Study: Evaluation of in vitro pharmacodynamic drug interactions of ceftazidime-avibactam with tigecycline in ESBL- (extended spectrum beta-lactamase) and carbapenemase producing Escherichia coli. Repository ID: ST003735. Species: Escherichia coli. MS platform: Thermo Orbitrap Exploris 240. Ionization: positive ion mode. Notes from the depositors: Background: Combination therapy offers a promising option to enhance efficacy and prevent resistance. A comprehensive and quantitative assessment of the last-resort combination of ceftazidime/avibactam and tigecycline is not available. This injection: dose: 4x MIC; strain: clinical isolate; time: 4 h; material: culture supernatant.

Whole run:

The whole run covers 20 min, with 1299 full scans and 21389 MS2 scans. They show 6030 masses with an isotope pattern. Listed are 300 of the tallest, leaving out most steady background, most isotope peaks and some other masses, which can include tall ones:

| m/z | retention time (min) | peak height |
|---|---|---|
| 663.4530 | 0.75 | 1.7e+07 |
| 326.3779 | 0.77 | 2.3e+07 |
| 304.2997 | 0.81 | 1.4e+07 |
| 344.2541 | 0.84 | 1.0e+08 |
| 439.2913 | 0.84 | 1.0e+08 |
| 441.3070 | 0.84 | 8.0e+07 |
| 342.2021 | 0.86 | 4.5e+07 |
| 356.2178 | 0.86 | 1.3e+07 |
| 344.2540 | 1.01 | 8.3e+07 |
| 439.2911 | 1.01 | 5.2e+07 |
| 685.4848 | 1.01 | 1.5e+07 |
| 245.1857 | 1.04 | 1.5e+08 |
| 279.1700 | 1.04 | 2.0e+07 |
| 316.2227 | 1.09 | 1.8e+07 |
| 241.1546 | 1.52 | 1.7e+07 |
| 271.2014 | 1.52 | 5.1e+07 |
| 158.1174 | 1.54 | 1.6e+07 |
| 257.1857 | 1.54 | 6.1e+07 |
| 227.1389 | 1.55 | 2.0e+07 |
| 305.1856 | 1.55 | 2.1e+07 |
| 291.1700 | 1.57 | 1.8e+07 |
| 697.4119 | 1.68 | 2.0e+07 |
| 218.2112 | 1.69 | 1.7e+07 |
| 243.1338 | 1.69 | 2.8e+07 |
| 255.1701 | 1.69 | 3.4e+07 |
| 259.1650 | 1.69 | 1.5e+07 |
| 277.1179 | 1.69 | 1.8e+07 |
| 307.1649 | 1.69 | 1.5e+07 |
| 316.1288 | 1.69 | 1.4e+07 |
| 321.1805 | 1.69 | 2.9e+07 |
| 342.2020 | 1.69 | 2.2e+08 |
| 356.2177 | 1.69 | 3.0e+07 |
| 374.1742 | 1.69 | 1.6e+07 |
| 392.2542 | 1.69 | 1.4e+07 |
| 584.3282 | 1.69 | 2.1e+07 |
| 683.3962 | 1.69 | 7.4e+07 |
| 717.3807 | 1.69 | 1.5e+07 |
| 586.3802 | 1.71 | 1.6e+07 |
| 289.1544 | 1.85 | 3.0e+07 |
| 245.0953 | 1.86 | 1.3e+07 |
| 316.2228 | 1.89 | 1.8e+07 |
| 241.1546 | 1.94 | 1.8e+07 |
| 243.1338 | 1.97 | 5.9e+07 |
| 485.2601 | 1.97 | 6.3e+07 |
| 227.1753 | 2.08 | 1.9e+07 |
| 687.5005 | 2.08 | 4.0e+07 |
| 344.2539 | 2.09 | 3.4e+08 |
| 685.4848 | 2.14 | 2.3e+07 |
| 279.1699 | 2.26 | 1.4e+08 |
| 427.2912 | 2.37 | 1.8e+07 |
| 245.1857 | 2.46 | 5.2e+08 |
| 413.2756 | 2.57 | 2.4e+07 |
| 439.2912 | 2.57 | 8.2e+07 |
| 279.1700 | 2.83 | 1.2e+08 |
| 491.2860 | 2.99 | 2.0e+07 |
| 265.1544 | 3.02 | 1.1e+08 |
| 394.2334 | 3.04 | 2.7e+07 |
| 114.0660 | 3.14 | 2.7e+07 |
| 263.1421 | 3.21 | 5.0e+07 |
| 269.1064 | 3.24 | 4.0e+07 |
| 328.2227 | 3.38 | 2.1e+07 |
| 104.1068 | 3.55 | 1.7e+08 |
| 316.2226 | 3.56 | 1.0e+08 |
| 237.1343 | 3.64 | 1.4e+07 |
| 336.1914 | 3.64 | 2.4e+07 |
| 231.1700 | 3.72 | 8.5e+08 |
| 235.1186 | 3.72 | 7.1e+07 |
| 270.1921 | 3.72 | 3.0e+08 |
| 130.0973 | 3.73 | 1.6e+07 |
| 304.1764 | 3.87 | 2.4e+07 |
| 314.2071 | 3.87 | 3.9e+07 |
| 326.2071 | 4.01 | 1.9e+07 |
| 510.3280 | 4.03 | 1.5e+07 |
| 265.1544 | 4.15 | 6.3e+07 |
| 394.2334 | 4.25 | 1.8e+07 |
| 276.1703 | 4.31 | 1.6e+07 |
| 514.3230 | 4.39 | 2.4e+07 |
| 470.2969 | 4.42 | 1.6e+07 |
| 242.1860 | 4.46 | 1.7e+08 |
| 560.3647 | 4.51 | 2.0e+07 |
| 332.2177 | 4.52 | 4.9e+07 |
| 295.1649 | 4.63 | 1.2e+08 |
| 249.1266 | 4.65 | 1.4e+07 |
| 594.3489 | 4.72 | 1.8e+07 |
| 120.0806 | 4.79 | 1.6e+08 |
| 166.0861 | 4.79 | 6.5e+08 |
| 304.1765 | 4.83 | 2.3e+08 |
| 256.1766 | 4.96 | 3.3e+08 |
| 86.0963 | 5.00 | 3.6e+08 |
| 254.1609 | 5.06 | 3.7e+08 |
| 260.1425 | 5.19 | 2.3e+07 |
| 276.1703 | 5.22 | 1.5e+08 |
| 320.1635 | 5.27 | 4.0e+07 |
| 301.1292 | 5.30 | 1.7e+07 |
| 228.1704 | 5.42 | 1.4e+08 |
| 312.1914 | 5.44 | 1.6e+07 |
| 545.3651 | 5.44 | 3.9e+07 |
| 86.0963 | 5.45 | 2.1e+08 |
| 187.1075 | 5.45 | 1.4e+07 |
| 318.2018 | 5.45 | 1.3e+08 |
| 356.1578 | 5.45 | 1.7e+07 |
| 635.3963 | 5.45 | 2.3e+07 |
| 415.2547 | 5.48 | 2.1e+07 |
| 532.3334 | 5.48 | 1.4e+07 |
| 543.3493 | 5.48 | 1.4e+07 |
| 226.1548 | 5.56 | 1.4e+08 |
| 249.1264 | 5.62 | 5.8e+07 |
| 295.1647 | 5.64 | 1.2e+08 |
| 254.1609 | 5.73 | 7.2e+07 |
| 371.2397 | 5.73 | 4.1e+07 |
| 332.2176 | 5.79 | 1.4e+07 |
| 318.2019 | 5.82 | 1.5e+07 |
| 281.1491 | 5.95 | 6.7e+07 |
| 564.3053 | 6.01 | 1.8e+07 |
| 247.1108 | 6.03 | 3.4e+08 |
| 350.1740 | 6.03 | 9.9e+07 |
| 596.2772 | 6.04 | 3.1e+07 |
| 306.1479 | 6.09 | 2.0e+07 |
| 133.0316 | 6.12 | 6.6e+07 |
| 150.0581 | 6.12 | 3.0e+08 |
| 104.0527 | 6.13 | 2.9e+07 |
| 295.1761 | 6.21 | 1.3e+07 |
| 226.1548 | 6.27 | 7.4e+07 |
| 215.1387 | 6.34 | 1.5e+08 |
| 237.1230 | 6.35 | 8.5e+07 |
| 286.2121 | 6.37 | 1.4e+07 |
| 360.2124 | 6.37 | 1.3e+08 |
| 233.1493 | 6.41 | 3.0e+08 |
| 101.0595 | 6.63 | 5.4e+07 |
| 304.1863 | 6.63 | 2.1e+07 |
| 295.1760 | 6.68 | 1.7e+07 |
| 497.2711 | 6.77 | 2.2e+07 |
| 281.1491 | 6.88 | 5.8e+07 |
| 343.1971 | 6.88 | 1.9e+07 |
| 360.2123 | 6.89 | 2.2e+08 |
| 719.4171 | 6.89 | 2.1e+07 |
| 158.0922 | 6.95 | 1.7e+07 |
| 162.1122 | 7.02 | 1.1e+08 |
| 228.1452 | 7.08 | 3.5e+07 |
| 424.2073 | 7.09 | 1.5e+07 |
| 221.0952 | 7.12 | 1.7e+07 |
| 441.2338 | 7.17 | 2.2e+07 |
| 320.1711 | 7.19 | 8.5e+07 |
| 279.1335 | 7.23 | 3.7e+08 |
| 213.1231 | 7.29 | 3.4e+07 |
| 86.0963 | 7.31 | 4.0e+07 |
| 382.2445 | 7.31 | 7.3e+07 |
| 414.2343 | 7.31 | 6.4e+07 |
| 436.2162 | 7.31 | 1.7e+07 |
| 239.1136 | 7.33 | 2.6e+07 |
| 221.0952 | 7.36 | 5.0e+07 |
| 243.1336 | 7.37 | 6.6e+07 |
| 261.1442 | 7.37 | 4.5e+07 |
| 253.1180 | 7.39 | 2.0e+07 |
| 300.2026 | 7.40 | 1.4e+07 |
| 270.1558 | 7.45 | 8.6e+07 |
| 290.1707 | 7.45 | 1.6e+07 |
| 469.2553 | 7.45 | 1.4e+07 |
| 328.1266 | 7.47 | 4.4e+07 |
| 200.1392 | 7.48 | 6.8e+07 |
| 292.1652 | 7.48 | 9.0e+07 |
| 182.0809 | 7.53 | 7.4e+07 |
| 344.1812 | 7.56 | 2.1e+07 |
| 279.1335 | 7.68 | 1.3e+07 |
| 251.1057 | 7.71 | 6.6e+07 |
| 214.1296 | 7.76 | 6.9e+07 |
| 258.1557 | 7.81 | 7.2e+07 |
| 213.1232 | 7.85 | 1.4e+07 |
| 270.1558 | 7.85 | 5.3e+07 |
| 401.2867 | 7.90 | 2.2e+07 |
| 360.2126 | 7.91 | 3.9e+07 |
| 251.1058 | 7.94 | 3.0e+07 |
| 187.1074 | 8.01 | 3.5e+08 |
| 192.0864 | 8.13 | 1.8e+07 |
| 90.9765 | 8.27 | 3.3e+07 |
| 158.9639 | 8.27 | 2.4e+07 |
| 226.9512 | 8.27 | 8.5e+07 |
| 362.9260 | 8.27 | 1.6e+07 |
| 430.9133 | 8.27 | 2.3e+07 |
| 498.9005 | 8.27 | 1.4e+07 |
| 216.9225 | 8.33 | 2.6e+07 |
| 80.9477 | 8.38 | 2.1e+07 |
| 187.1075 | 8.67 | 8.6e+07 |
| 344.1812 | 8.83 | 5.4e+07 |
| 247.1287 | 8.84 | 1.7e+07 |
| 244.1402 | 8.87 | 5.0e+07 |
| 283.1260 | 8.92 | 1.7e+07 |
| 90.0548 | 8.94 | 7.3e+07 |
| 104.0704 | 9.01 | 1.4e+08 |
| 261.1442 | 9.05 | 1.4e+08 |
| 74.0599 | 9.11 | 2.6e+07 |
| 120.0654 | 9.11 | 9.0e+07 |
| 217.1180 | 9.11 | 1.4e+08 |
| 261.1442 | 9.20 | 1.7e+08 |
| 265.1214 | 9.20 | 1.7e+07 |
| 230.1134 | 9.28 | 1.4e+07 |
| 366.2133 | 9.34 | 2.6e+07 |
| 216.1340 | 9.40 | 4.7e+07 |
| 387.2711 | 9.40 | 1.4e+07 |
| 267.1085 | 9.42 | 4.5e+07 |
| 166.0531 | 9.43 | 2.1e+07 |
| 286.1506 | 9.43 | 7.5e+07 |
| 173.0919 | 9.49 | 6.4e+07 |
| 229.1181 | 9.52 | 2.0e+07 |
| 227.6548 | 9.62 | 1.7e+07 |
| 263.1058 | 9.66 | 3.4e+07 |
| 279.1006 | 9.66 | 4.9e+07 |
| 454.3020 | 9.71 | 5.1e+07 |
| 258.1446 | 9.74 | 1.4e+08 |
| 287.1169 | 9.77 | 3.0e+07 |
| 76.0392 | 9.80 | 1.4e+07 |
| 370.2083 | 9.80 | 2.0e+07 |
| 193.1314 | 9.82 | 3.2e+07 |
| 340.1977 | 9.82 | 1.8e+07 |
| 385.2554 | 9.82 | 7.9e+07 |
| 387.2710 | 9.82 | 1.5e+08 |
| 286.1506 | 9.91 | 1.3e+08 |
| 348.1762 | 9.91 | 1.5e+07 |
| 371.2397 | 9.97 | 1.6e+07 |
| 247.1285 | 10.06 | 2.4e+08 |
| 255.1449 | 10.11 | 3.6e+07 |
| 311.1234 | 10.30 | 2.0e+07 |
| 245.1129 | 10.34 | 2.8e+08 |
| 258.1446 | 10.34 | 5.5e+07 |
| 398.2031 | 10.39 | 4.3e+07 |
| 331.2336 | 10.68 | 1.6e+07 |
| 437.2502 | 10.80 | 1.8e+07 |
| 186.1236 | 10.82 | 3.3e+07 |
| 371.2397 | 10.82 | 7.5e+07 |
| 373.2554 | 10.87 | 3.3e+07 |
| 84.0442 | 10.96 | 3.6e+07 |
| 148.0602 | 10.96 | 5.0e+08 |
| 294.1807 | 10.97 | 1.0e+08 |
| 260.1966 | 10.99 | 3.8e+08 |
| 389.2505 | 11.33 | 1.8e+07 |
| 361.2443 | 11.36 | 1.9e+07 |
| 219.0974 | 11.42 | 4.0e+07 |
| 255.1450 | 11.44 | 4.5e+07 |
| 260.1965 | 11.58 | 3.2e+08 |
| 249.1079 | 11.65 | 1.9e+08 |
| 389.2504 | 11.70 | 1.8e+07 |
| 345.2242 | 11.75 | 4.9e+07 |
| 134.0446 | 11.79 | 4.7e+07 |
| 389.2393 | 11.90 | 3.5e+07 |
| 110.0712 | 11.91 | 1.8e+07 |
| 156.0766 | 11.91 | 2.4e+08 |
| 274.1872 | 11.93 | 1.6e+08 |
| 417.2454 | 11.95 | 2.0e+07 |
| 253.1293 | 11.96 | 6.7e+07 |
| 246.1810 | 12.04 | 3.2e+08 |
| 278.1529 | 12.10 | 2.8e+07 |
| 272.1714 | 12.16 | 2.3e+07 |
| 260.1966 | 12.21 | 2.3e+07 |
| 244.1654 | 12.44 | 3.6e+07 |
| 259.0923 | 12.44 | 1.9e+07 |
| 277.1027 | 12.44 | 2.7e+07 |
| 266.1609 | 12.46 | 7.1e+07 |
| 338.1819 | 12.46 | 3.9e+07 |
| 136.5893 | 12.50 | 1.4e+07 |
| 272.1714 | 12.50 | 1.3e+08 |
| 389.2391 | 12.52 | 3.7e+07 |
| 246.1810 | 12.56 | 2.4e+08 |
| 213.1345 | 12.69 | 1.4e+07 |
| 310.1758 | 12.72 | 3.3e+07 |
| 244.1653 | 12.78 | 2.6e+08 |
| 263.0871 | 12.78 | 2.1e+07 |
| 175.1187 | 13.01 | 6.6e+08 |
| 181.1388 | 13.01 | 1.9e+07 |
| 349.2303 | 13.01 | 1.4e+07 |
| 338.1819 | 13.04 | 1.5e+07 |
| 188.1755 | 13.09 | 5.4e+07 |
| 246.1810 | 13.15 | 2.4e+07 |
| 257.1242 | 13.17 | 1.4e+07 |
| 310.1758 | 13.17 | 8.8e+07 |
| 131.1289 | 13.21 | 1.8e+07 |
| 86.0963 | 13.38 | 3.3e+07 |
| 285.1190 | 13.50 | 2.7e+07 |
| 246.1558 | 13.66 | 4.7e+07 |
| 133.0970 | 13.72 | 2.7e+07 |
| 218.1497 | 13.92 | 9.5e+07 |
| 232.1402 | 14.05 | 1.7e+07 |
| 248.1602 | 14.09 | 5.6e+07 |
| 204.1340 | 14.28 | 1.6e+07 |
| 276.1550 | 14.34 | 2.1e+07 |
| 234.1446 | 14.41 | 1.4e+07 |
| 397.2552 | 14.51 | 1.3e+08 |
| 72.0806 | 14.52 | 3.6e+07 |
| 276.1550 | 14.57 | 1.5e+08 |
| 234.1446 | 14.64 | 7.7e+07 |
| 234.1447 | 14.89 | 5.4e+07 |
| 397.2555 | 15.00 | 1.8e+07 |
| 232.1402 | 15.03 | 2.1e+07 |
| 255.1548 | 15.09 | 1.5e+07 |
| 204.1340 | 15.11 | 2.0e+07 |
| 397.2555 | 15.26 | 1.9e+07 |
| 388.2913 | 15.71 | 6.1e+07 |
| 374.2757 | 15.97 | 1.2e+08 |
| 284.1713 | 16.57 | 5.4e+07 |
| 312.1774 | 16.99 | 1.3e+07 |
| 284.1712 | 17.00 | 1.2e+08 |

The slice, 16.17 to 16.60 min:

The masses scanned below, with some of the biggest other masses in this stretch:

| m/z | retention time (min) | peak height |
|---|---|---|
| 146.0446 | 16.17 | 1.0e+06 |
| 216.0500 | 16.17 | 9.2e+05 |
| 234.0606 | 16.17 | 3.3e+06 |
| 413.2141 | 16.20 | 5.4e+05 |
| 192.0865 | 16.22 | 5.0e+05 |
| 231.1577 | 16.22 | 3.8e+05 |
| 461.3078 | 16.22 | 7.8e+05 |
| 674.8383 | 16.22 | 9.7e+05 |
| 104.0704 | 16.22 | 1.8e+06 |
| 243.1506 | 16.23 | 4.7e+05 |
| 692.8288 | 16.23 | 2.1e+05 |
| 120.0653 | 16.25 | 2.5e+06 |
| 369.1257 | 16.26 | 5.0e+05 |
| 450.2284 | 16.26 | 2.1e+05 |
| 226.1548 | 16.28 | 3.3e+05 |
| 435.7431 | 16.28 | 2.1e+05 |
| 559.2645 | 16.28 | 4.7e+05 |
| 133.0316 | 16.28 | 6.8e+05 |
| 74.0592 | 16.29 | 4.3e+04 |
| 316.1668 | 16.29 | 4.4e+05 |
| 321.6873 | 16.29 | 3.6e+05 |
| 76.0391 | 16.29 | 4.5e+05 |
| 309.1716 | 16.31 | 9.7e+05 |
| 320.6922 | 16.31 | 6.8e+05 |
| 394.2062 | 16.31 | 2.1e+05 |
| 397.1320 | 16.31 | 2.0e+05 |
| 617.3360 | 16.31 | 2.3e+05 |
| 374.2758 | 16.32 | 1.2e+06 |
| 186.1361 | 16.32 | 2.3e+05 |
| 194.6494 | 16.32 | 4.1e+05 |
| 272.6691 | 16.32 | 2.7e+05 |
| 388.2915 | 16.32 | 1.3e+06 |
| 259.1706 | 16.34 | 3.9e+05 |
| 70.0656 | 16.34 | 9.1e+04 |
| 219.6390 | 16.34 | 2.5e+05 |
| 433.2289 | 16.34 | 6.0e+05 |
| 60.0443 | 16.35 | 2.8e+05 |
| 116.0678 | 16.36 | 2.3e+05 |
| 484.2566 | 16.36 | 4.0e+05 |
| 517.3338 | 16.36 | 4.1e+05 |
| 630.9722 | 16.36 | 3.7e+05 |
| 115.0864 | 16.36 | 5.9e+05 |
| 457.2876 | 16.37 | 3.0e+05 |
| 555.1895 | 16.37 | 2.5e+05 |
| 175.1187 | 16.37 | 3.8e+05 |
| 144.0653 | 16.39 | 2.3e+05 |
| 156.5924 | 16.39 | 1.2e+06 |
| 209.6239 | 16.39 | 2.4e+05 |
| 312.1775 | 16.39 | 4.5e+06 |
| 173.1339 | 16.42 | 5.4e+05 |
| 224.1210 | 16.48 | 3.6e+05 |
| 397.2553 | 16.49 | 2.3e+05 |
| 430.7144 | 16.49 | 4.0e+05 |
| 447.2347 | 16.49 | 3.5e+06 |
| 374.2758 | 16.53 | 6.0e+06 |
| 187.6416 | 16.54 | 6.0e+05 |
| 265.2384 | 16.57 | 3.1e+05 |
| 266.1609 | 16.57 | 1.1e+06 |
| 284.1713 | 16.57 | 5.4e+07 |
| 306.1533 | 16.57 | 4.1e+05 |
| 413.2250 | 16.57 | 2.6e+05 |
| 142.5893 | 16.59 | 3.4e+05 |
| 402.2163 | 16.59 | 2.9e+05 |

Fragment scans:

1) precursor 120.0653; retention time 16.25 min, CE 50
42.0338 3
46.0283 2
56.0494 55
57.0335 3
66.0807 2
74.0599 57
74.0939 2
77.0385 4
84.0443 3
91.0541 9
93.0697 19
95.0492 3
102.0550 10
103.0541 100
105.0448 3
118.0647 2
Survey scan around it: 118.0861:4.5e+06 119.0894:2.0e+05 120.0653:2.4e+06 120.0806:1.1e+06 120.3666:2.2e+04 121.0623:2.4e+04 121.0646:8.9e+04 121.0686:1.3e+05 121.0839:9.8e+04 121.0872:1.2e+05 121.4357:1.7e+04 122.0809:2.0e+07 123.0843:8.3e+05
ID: Ion formula C4H10NO3+; adduct and structure open.

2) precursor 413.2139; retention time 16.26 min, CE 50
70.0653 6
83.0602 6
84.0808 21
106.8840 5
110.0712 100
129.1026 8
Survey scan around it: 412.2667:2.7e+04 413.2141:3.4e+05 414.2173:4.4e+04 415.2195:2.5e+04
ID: [M+H]+ of C17H28N6O6; a weak lead is NCCCCC(NC(=O)C(N)Cc1cnc[nH]1)C(=O)NC(CCC(=O)O)C(=O)O or something close to it. Estimated probability 0.60.
Peaks:
- m/z 70.0653 C4H8N+
- m/z 83.0602 C4H7N2+
- m/z 84.0808 C5H10N+
- m/z 110.0712 C5H8N3+
- m/z 129.1026 C6H13N2O+

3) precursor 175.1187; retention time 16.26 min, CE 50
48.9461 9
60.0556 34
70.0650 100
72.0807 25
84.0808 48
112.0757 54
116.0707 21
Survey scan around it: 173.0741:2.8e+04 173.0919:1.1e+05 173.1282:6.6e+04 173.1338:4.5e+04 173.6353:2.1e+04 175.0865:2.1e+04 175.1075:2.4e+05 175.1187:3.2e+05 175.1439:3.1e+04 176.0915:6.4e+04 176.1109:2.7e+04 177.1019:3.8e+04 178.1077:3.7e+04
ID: [M+H]+ of C6H14N4O2, probably Arginine, NC(N)=NCCCC(N)C(=O)O. Estimated probability 0.79.
Ranked candidates for C6H14N4O2 [M+H]+:
- Arginine, NC(N)=NCCCC(N)C(=O)O (79%)
- not listed (21%)
Peaks:
- m/z 70.0650 C4H8N+ (C2H7N3O2 lost)
- m/z 72.0807 C4H10N+ (C2H5N3O2 lost)
- m/z 84.0808 C5H10N+ (CH5N3O2 lost)
- m/z 116.0707 C5H10NO2+ (CH5N3 lost)

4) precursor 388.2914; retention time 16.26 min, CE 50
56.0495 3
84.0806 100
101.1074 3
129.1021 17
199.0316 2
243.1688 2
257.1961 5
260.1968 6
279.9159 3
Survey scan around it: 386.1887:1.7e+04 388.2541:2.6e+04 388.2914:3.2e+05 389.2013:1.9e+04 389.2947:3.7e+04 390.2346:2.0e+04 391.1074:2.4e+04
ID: Ion C18H38N5O4+, likely [M+H]+ of C18H37N5O4; structure open. Estimated probability 0.96.
Ranked candidates for C18H37N5O4 [M+H]+:
- lysylleucyllysine, CC(C)CC(NC(=O)C(N)CCCCN)C(=O)NC(CCCCN)C(=O)O (13%)
- leucyllysyllysine, CC(C)CC(N)C(=O)NC(CCCCN)C(=O)NC(CCCCN)C(=O)O (4%)
- lysylisoleucyllysine, CCC(C)C(NC(=O)C(N)CCCCN)C(=O)NC(CCCCN)C(=O)O (4%)
- not listed (79%)
Peaks:
- m/z 84.0806 C5H10N+
- m/z 129.1021 C6H13N2O+
- m/z 257.1961 C12H25N4O2+ (C6H13NO2 lost)
- m/z 260.1968 C12H26N3O3+ (C6H12N2O lost)

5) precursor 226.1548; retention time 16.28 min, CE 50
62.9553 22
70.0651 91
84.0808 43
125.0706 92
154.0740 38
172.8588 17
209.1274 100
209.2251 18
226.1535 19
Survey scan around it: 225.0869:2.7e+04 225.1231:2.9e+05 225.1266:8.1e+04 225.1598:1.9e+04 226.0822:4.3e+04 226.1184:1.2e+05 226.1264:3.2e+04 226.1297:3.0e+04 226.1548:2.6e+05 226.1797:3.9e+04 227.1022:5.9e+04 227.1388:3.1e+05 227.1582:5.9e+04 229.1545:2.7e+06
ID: Ion C11H20N3O2+, likely [M+H]+ of C11H19N3O2; structure open. Estimated probability 0.81. Likely class: Carboxylic acids and derivatives. The spectrum may be mixed.
Peaks:
- m/z 70.0651 C4H8N+ (C7H12N2O2 lost)
- m/z 84.0808 C5H10N+ (C6H10N2O2 lost)
- m/z 125.0706 C6H9N2O+ (C5H11NO lost)
- m/z 154.0740 C7H10N2O2+•
- m/z 209.1274 C11H17N2O2+ (NH3 lost)
- m/z 226.1535 C11H20N3O2+ (precursor)

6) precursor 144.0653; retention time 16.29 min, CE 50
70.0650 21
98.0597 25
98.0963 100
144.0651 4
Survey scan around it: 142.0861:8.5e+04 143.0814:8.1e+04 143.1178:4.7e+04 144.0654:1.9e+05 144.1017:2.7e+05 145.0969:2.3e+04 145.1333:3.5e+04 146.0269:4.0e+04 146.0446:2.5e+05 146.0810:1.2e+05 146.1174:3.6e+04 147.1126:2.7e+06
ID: Ion C6H10NO3+, likely [M+H]+ of C6H9NO3; structure open. Much of the strong signal is not assigned to this ion. The spectrum may be mixed.

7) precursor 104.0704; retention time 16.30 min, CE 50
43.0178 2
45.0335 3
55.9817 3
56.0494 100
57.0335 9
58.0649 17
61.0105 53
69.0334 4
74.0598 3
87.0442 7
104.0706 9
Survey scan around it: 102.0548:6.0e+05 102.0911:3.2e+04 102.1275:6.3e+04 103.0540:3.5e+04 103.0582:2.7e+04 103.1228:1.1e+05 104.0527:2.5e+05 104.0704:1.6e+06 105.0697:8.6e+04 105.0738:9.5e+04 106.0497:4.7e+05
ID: Ion C4H10NO2+, likely [M+H]+ of C4H9NO2; structure open. Estimated probability 0.86.
Ranked candidates for C4H9NO2 [M+H]+:
- (3-aminooxetan-3-yl)methanol, NC1(CO)COC1 (11%)
- not listed (89%)
Peaks:
- m/z 56.0494 C3H6N+ (CH4O2 lost)
- m/z 57.0335 C3H5O+ (CH5NO lost)
- m/z 58.0649 C3H8N+ (CH2O2 lost)
- m/z 87.0442 C4H7O2+ (NH3 lost)
- m/z 104.0706 C4H10NO2+ (precursor)

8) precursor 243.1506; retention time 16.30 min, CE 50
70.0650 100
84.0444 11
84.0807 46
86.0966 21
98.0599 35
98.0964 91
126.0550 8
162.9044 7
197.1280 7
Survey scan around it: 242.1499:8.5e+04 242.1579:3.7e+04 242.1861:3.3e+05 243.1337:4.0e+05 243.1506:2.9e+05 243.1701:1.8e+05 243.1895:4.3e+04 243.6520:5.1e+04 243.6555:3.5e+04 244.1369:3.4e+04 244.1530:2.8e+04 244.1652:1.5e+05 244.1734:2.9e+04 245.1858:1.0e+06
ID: Ion formula probably C12H21N2O3+. The selected precursor is its M+2 isotope peak. Estimated probability 0.68. The spectrum may be mixed.

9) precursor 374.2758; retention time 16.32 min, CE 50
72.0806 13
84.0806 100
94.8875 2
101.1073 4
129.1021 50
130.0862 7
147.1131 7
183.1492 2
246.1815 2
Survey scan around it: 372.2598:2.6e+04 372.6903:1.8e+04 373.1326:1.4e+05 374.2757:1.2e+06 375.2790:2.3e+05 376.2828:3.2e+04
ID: [M+H]+ of C17H35N5O4; a weak lead is lysylvalyllysine, CC(C)C(NC(=O)C(N)CCCCN)C(=O)NC(CCCCN)C(=O)O or something close to it. Estimated probability 0.52.
Peaks:
- m/z 72.0806 C4H10N+
- m/z 84.0806 C5H10N+
- m/z 129.1021 C6H13N2O+
- m/z 130.0862 C6H12NO2+
- m/z 147.1131 C6H15N2O2+

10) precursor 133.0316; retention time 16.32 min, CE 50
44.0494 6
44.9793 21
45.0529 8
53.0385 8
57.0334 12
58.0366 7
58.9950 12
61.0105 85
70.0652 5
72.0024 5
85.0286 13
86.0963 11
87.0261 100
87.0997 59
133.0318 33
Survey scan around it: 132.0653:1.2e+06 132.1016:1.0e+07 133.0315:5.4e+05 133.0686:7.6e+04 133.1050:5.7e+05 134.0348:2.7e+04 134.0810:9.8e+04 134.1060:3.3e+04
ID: Precursor loses CH2O2 to 87.0261. Low-mass fragments fit 85.0286 C4H5O2+, 57.0334 C3H5O+, 53.0385 C4H5+. No formula scored well. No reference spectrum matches. The spectrum may be mixed.

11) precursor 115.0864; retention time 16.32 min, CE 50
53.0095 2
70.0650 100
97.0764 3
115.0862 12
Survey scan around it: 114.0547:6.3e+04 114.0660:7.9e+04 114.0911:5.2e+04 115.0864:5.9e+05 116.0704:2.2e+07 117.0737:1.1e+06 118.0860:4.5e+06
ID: Ion formula C5H11N2O+; adduct and structure open. Estimated probability 1.00.
Peaks:
- m/z 70.0650 C4H8N+ (CH3NO lost)
- m/z 115.0862 C5H11N2O+ (precursor)

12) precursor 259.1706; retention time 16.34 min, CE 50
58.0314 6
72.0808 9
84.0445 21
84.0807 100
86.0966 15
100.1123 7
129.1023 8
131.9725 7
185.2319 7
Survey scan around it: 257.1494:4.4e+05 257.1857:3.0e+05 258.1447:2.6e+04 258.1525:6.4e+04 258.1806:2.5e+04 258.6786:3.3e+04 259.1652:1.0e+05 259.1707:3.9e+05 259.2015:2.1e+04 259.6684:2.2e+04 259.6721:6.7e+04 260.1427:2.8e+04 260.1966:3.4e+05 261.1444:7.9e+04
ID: Low-mass fragments fit 100.1123 C6H14N+, 86.0966 C5H12N+. No formula scored well. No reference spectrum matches.

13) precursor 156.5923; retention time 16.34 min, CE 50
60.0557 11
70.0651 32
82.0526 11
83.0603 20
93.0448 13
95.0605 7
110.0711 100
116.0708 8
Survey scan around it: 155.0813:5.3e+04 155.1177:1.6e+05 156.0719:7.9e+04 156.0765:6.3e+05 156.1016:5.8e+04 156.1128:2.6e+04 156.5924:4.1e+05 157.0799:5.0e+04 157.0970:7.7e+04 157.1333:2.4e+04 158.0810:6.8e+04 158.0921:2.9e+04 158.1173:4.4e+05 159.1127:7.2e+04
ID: No formula scored well. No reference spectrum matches.

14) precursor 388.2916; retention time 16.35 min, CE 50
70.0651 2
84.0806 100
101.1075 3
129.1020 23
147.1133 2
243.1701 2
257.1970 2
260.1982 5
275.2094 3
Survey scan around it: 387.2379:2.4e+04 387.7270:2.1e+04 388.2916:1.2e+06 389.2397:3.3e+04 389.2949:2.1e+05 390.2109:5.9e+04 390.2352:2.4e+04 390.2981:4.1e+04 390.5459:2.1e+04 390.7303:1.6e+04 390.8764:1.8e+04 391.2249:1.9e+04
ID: Ion C18H38N5O4+, likely [M+H]+ of C18H37N5O4; structure open. Estimated probability 0.98.
Ranked candidates for C18H37N5O4 [M+H]+:
- lysylleucyllysine, CC(C)CC(NC(=O)C(N)CCCCN)C(=O)NC(CCCCN)C(=O)O (13%)
- leucyllysyllysine, CC(C)CC(N)C(=O)NC(CCCCN)C(=O)NC(CCCCN)C(=O)O (4%)
- lysylisoleucyllysine, CCC(C)C(NC(=O)C(N)CCCCN)C(=O)NC(CCCCN)C(=O)O (4%)
- not listed (79%)
Peaks:
- m/z 84.0806 C5H10N+
- m/z 129.1020 C6H13N2O+

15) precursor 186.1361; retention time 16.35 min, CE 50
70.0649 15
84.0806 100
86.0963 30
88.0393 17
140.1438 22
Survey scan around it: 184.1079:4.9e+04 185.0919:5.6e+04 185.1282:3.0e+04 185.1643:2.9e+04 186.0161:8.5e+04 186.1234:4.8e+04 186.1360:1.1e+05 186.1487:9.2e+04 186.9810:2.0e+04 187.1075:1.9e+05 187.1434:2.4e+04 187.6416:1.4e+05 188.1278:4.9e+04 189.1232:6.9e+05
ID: No formula scored well. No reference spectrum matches. The spectrum may be mixed.

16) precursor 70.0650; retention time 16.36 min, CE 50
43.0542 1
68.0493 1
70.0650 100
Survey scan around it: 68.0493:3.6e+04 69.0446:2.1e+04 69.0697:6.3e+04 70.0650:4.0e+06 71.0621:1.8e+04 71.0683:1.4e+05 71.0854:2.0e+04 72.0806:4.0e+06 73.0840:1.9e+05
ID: Ion formula C4H8N+; adduct and structure open. Estimated probability 0.99.
Peaks:
- m/z 43.0542 C3H7+ (HCN lost)
- m/z 70.0650 C4H8N+ (precursor)

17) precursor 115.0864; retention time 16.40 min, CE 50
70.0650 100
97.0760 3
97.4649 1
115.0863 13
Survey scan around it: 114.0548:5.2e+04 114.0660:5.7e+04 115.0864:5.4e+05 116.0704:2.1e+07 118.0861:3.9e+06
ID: Ion formula C5H11N2O+; adduct and structure open. Estimated probability 1.00. Likely class: Carboxylic acids and derivatives.
Ranked candidates:
- 3-aminopiperidin-2-one, NC1CCCNC1=O as [M+H]+ (27%)
- Ornithine, NCCCC(N)C(=O)O as [M+H-H2O]+ (27%)
- prolinamide, NC(=O)C1CCCN1 as [M+H]+ (7%)
- not listed (39%)
Peaks:
- m/z 70.0650 C4H8N+ (CH3NO lost)
- m/z 115.0863 C5H11N2O+ (precursor)

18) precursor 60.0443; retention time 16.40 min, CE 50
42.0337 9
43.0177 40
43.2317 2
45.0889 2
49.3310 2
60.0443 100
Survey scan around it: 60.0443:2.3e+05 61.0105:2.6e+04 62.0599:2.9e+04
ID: [M+H]+ of C2H5NO, probably Acetamide, CC(N)=O. Estimated probability 0.81. Likely class: Carboximidic acids and derivatives.
Ranked candidates for C2H5NO [M+H]+:
- Acetamide, CC(N)=O (81%)
- not listed (19%)
Peaks:
- m/z 42.0337 C2H4N+ (H2O lost)
- m/z 43.0177 C2H3O+ (NH3 lost)
- m/z 60.0443 C2H6NO+ (precursor)

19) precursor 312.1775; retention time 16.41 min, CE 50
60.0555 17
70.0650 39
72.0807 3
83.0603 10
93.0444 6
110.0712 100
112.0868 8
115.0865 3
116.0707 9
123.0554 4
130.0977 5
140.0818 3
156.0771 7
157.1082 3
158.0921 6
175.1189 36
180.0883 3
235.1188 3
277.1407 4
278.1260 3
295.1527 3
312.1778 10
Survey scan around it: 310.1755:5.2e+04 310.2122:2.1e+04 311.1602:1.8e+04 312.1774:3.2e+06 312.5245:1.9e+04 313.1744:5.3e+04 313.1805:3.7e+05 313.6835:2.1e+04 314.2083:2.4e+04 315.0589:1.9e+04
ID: [M+H]+ of C12H21N7O3; a weak lead is arginylhistidine, N=C(N)NCCCC(N)C(=O)NC(Cc1cnc[nH]1)C(=O)O or something close to it. Estimated probability 0.51.
Ranked candidates for C12H21N7O3 [M+H]+:
- arginylhistidine, N=C(N)NCCCC(N)C(=O)NC(Cc1cnc[nH]1)C(=O)O (32%)
- histidylarginine, NC(N)=NCCCC(NC(=O)C(N)Cc1cnc[nH]1)C(=O)O (5%)
- not listed (63%)
Peaks:
- m/z 70.0650 C4H8N+
- m/z 83.0603 C4H7N2+
- m/z 93.0444 C5H5N2+
- m/z 110.0712 C5H8N3+
- m/z 112.0868 C5H10N3+
- m/z 116.0707 C5H10NO2+ (C7H12N6O lost)
- m/z 130.0977 C5H12N3O+ (C7H10N4O2 lost)
- m/z 156.0771 C6H10N3O2+ (C6H12N4O lost)
- m/z 158.0921 C6H12N3O2+ (C6H10N4O lost)
- m/z 175.1189 C6H15N4O2+ (C6H7N3O lost)
- m/z 312.1778 C12H22N7O3+ (precursor)

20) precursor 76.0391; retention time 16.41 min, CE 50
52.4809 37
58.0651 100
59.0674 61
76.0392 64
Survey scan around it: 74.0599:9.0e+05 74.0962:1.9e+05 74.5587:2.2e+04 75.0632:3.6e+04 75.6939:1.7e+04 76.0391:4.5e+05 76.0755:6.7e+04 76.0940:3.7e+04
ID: Ion formula probably C2H6NO2+. Much of the strong signal is not assigned to this ion.

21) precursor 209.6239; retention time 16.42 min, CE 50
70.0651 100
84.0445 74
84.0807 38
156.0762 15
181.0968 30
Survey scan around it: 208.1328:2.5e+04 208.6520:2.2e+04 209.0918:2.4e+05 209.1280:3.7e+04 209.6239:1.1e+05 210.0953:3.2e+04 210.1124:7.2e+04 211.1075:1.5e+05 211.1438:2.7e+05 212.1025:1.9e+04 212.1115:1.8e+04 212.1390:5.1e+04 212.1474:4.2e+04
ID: No formula scored well. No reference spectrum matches. The spectrum may be mixed.

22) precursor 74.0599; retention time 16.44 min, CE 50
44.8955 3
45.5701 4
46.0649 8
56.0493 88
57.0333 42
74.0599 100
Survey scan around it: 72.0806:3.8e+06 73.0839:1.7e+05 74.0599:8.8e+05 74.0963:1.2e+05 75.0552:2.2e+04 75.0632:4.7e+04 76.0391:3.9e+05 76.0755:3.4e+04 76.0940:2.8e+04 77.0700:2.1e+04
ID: Ion C3H8NO+, likely [M+H]+ of C3H7NO; structure open. Estimated probability 0.89.
Ranked candidates for C3H7NO [M+H]+:
- Aminoacetone, CC(=O)CN (39%)
- Propanamide, CCC(N)=O (9%)
- 2-aminoprop-2-en-1-ol, C=C(N)CO (3%)
- not listed (49%)
Peaks:
- m/z 46.0649 C2H8N+ (CO lost)
- m/z 56.0493 C3H6N+ (H2O lost)
- m/z 57.0333 C3H5O+ (NH3 lost)
- m/z 74.0599 C3H8NO+ (precursor)

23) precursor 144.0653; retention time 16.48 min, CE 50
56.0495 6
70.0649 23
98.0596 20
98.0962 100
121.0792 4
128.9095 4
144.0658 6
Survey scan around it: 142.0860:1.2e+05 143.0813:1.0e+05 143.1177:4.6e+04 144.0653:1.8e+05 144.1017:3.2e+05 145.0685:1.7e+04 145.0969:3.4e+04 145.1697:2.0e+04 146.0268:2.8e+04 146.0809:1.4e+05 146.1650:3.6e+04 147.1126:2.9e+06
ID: Ion C6H10NO3+, likely [M+H]+ of C6H9NO3; structure open. Much of the strong signal is not assigned to this ion. The spectrum may be mixed.

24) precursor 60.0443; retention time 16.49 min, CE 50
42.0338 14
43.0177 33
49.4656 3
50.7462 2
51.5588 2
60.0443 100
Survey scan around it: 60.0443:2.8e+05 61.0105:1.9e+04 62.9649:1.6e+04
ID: [M+H]+ of C2H5NO, probably Acetamide, CC(N)=O. Estimated probability 0.80.
Ranked candidates for C2H5NO [M+H]+:
- Acetamide, CC(N)=O (80%)
- not listed (20%)
Peaks:
- m/z 42.0338 C2H4N+ (H2O lost)
- m/z 43.0177 C2H3O+ (NH3 lost)
- m/z 60.0443 C2H6NO+ (precursor)

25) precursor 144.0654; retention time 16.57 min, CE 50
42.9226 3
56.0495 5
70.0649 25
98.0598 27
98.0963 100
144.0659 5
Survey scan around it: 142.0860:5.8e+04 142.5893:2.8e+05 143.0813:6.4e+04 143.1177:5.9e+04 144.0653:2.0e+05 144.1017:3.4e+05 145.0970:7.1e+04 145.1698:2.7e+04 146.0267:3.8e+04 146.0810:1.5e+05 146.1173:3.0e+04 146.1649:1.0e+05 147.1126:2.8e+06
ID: Ion C6H10NO3+, likely [M+H]+ of C6H9NO3; structure open. Much of the strong signal is not assigned to this ion. The spectrum may be mixed.

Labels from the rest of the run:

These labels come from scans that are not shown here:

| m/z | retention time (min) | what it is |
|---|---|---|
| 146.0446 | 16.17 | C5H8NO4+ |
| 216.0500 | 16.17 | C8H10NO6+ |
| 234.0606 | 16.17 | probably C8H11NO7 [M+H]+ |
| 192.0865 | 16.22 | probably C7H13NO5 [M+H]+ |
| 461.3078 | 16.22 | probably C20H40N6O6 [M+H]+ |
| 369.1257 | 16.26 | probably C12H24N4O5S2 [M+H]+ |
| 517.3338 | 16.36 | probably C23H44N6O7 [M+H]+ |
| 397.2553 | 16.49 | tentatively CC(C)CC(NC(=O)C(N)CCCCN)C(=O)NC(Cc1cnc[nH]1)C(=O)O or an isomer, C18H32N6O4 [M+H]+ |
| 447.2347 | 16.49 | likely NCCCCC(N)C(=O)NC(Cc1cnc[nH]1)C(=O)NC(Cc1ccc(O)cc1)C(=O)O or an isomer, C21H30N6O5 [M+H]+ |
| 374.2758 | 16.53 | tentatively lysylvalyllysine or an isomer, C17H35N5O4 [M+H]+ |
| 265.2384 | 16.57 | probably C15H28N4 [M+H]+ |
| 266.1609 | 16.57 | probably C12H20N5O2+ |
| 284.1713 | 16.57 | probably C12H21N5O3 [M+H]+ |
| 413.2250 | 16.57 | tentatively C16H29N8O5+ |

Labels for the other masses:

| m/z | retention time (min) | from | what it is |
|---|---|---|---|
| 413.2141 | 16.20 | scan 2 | tentatively NCCCCC(NC(=O)C(N)Cc1cnc[nH]1)C(=O)NC(CCC(=O)O)C(=O)O or an isomer, C17H28N6O6 [M+H]+ |
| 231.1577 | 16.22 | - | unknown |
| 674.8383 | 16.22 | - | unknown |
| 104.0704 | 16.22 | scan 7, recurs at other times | probably C4H9NO2 [M+H]+ (perhaps background, or a peak's tail) |
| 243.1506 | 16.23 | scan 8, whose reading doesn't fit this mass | unknown |
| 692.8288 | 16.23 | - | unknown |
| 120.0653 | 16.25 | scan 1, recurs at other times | probably C4H10NO3+ (perhaps background, or a peak's tail) |
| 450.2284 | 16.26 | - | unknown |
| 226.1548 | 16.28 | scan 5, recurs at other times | probably C11H19N3O2 [M+H]+ (the spectrum may be mixed) (perhaps background, or a peak's tail) |
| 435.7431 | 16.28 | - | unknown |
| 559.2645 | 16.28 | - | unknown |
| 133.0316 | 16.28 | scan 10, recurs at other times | unknown (perhaps background, or a peak's tail) |
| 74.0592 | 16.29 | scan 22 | probably C3H7NO [M+H]+ |
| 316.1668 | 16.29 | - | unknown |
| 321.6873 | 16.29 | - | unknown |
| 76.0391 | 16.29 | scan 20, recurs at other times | tentatively C2H6NO2+ (the spectrum may be mixed) (perhaps background, or a peak's tail) |
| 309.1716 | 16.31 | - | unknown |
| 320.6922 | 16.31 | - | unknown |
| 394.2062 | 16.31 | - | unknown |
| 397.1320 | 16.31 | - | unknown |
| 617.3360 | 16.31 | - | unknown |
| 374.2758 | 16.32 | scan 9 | tentatively lysylvalyllysine or an isomer, C17H35N5O4 [M+H]+ |
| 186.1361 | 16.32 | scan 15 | unknown |
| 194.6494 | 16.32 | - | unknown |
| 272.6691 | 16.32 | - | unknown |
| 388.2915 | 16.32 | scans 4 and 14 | probably C18H37N5O4 [M+H]+ |
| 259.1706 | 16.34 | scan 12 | unknown |
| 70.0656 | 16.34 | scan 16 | C4H8N+ |
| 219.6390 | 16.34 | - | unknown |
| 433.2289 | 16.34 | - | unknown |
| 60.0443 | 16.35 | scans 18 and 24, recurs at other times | likely Acetamide, C2H5NO [M+H]+ (perhaps background, or a peak's tail) |
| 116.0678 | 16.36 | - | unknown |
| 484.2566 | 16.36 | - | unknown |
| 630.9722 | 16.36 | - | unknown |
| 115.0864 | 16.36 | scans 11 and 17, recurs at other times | C5H11N2O+ (perhaps background, or a peak's tail) |
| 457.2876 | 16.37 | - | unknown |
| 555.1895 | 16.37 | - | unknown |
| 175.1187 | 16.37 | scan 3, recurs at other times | likely Arginine, C6H14N4O2 [M+H]+ (perhaps background, or a peak's tail) |
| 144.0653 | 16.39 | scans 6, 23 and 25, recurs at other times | probably C6H9NO3 [M+H]+ (the spectrum may be mixed) (perhaps background, or a peak's tail) |
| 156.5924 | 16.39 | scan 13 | unknown |
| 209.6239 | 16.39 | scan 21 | unknown |
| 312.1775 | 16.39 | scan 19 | tentatively arginylhistidine or an isomer, C12H21N7O3 [M+H]+ |
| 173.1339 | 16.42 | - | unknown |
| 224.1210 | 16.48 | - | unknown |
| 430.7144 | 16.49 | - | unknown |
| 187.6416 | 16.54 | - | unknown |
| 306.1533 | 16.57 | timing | probably [M+Na]+ of the molecule that gives 284.1713 (C12H21N5O3) |
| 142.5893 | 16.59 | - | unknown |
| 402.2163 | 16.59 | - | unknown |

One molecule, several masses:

- At 16.57 min, 2 masses probably come from one molecule, C12H21N5O3: 284.1713 [M+H]+ and 306.1533 [M+Na]+.